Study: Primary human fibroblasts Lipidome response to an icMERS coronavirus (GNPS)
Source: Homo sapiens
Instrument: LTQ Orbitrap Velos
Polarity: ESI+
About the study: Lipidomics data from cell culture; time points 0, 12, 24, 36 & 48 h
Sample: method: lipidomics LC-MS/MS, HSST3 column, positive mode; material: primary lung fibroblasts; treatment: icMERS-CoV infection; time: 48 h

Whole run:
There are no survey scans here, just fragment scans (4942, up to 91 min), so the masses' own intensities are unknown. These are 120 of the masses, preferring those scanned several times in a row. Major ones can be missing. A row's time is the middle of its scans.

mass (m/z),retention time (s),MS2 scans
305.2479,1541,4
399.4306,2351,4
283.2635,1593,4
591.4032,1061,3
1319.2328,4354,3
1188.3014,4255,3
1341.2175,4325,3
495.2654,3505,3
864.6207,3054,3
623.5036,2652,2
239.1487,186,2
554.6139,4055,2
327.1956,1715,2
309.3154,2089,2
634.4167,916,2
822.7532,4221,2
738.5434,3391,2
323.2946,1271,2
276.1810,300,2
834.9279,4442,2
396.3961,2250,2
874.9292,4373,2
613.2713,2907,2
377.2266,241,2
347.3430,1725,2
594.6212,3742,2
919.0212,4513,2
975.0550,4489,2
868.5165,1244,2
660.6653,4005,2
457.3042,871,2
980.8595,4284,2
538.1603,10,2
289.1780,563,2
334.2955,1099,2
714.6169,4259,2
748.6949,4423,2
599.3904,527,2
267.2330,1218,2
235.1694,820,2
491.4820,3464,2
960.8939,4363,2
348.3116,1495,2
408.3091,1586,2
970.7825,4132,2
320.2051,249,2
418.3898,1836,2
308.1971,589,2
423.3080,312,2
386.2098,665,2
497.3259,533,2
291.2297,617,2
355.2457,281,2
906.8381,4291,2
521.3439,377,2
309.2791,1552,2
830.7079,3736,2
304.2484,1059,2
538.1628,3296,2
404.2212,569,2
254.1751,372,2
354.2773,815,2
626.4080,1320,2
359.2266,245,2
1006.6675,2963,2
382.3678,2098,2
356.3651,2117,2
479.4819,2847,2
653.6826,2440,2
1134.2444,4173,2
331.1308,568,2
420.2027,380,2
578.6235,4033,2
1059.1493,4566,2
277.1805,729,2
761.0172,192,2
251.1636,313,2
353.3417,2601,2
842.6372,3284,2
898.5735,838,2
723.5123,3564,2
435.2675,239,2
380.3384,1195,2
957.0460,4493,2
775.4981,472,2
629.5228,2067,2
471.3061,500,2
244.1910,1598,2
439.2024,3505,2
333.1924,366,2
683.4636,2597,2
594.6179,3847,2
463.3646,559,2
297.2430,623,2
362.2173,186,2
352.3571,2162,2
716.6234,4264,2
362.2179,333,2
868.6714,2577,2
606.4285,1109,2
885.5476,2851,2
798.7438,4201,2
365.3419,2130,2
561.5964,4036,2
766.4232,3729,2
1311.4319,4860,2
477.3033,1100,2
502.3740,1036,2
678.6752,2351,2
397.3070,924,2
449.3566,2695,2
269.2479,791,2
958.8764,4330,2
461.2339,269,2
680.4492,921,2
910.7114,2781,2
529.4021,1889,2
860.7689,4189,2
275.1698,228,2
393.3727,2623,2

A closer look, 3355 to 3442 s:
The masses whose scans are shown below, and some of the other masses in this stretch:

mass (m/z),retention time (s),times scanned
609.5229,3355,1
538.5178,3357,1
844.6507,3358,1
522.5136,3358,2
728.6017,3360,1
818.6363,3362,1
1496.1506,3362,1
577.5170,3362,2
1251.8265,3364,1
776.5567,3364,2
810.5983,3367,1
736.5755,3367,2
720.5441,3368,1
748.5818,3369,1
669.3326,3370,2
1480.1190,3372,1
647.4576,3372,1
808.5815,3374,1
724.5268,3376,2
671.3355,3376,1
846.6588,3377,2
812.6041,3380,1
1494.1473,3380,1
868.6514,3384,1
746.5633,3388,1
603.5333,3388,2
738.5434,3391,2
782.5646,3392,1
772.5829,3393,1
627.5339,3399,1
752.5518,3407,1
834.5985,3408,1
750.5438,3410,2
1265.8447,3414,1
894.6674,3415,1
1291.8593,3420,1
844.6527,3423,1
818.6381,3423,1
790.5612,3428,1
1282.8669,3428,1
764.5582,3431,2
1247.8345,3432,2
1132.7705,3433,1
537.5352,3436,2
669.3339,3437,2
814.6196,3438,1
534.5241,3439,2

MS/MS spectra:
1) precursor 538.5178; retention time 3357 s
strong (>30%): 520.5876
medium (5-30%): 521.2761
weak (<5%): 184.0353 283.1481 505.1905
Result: Tentative composition C34H68NO3+. A better scan would help confirm this. Some main peaks are unassigned, so the spectrum may be mixed.

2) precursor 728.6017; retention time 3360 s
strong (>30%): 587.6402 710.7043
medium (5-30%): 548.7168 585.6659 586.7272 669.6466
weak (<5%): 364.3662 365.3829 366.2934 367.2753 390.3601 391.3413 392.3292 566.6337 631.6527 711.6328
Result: Tentative composition C42H82NO8+. A better scan would help confirm this.

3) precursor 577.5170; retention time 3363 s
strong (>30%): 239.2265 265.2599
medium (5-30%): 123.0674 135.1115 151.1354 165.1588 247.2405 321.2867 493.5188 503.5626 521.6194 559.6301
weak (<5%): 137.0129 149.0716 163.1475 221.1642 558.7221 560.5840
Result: The ion is C37H69O4+. A better scan would help confirm this.

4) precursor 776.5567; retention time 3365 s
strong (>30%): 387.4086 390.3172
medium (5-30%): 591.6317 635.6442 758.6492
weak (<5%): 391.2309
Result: Tentative composition C45H79NO7P+.
Assigned peaks:
m/z 390.3172 C28H40N+

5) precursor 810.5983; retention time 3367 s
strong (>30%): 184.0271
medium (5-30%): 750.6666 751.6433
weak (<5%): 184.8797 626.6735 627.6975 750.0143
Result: The ion is C46H85NO8P+. Likely class: Glycerophospholipids.
Assigned peaks:
m/z 184.0271 C8H9O3P+•

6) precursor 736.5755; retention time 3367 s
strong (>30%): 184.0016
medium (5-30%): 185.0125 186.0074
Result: Tentative composition C43H78NO8+. A better scan would help confirm this.

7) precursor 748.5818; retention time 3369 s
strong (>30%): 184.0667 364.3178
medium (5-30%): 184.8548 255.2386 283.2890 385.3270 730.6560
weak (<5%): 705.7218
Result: Tentative composition C41H83NO8P+. A better scan would help confirm this. Some main peaks are unassigned, so the spectrum may be mixed.

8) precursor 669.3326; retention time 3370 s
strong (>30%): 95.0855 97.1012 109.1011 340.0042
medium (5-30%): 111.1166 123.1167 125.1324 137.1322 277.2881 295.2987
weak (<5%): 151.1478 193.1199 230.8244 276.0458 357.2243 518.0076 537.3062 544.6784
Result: Small ions: 137.1322 C10H17+, 125.1324 C9H17+, 123.1167 C9H15+, 111.1166 C8H15+, 109.1011 C8H13+, 97.1012 C7H13+, 95.0855 C7H11+. Formula: undetermined. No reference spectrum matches.

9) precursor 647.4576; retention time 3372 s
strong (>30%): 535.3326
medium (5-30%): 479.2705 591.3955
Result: Likely Irgafos 168, CC(C)(C)c1ccc(OP(Oc2ccc(C(C)(C)C)cc2C(C)(C)C)Oc2ccc(C(C)(C)C)cc2C(C)(C)C)c(C(C)(C)C)c1 or a close isomer (C42H63O3P, [M+H]+). Likely class: Benzene and substituted derivatives.
Assigned peaks:
m/z 479.2705 C30H40O3P+
m/z 535.3326 C34H48O3P+
m/z 591.3955 C38H56O3P+
Possible structures for C42H63O3P [M+H]+ (probability):
Irgafos 168, CC(C)(C)c1ccc(OP(Oc2ccc(C(C)(C)C)cc2C(C)(C)C)Oc2ccc(C(C)(C)C)cc2C(C)(C)C)c(C(C)(C)C)c1 0.41
not listed 0.59

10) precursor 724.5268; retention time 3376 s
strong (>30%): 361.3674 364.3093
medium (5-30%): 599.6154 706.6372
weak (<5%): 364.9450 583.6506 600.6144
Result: The ion is C41H75NO7P+. Likely class: Glycerophospholipids. A better scan would help confirm this.

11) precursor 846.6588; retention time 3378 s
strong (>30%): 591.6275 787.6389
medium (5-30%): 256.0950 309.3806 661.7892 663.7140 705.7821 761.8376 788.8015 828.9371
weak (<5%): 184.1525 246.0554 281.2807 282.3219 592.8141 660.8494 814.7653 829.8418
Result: Tentative composition C54H88NO6+. A better scan would help confirm this.
Assigned peaks:
m/z 256.0950 C15H14NO3+

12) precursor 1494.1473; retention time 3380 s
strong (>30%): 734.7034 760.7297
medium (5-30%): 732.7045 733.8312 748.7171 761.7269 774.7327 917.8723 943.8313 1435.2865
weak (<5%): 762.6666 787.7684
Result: Tentative composition C80H164N2NaO16P2+. Another ion of the same compound would help confirm this. Some main peaks are unassigned, so the spectrum may be mixed.

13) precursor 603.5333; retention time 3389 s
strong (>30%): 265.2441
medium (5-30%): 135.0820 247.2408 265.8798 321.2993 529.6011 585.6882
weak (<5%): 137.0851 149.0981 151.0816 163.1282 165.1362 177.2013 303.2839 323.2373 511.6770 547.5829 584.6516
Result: Tentative composition C39H71O4+.

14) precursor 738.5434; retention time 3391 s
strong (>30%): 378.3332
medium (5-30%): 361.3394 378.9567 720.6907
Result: The ion is C42H77NO7P+. A better scan would help confirm this.

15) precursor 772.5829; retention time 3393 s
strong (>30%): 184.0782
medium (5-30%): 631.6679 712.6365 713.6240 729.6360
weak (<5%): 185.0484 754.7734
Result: The ion is C43H83NO8P+. Some main peaks are unassigned, so the spectrum may be mixed.

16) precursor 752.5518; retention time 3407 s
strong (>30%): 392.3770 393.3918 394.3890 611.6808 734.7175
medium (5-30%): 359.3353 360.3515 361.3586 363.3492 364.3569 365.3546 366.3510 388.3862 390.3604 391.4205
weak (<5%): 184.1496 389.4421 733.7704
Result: Tentative composition C43H77NO7P+. What was isolated is the M+2 isotope of that ion.

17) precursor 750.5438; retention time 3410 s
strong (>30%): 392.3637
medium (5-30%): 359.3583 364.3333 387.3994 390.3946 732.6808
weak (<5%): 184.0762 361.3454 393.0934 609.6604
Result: Tentative composition C43H77NO7P+.
Assigned peaks:
m/z 184.0762 C12H10NO+
m/z 387.3994 C28H51+

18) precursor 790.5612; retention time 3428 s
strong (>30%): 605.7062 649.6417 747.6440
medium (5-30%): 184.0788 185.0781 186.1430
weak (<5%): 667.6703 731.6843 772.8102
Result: Tentative composition C42H81NO10P+. Some main peaks are unassigned, so the spectrum may be mixed.

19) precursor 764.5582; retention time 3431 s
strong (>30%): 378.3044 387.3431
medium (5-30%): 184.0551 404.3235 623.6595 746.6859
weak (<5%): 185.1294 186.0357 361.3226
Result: Tentative composition C44H79NO7P+. A better scan would help confirm this.

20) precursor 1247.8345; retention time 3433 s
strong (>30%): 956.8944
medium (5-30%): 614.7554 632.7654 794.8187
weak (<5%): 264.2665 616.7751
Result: Likely formula C65H120N2O21 ([M+H-H2O]+, ion C65H119N2O20+). Likely class: Sphingolipids. A better scan would help confirm this.
Possible structures for C65H120N2O21 [M+H-H2O]+ (probability):
GM3 d18:1/24:0, CCCCCCCCCCCCCC=CC(O)C(COC1OC(CO)C(OC2OC(CO)C(O)C(OC3(C(=O)O)CC(O)C(NC(C)=O)C(C(O)C(O)CO)O3)C2O)C(O)C1O)NC(=O)CCCCCCCCCCCCCCCCCCCCCCC 0.43
not listed 0.57

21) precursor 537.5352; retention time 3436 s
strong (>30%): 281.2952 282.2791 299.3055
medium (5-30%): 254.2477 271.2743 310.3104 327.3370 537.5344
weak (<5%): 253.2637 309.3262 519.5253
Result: Likely formula C34H68N2O2 ([M+H]+, ion C34H69N2O2+). Likely class: Fatty Acyls.
Assigned peaks:
m/z 254.2477 C16H32NO+
m/z 271.2743 C16H35N2O+
m/z 281.2952 C18H37N2+
m/z 282.2791 C18H36NO+
m/z 299.3055 C18H39N2O+
m/z 310.3104 C20H40NO+
m/z 327.3370 C20H43N2O+
m/z 537.5344 precursor

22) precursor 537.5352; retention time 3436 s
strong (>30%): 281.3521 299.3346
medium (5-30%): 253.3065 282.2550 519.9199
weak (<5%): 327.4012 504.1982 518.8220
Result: The ion is C34H69N2O2+. A better scan would help confirm this. Some main peaks are unassigned, so the spectrum may be mixed.

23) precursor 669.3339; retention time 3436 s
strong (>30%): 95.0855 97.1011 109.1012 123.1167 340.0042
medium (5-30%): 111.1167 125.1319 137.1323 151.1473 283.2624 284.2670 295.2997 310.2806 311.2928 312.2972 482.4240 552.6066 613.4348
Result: Small ions: 151.1473 C11H19+, 137.1323 C10H17+, 125.1319 C9H17+, 123.1167 C9H15+, 111.1167 C8H15+, 109.1012 C8H13+, 97.1011 C7H13+, 95.0855 C7H11+. Formula: undetermined. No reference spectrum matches.

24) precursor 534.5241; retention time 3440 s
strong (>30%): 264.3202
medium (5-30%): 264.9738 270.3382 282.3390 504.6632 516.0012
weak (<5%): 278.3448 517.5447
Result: The ion is C35H68NO2+. A better scan would help confirm this. Some main peaks are unassigned, so the spectrum may be mixed.

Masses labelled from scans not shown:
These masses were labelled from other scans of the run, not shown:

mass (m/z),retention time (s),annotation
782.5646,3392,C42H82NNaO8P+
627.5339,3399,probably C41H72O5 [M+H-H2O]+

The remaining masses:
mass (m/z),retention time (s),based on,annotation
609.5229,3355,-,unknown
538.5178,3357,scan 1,tentatively C34H68NO3+ (the spectrum may be mixed)
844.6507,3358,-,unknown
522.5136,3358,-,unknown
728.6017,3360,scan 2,tentatively C42H82NO8+
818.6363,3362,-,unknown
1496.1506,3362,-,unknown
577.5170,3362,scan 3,probably C37H69O4+
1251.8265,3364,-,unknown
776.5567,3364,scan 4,tentatively C45H79NO7P+
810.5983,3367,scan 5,C46H85NO8P+
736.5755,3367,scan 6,tentatively C43H78NO8+
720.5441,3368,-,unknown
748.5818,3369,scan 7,tentatively C41H83NO8P+ (the spectrum may be mixed)
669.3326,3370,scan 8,unknown
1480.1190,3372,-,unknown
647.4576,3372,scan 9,"likely Irgafos 168 or an isomer, C42H63O3P [M+H]+, usually a lab contaminant"
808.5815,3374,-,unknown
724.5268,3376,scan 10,probably C41H75NO7P+
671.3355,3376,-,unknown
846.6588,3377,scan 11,tentatively C54H88NO6+
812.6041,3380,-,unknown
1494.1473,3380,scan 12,tentatively C80H164N2NaO16P2+ (the spectrum may be mixed)
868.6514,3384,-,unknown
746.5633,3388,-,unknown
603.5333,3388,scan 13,tentatively C39H71O4+
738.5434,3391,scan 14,probably C42H77NO7P+
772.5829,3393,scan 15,probably C43H83NO8P+ (the spectrum may be mixed)
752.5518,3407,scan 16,perhaps an isotope peak of C43H77NO7P+
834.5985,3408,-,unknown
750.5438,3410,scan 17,tentatively C43H77NO7P+
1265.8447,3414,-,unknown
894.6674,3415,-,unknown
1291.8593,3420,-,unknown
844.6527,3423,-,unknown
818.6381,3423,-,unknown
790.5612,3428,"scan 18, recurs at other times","tentatively C42H81NO10P+ (the spectrum may be mixed) (perhaps background, or a peak's tail)"
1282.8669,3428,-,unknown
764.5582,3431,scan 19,tentatively C44H79NO7P+
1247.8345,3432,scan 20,probably C65H120N2O21 [M+H-H2O]+
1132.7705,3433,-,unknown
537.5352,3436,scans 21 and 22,probably C34H68N2O2 [M+H]+
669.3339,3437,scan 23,unknown
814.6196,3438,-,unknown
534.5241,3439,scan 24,probably C35H68NO2+ (the spectrum may be mixed)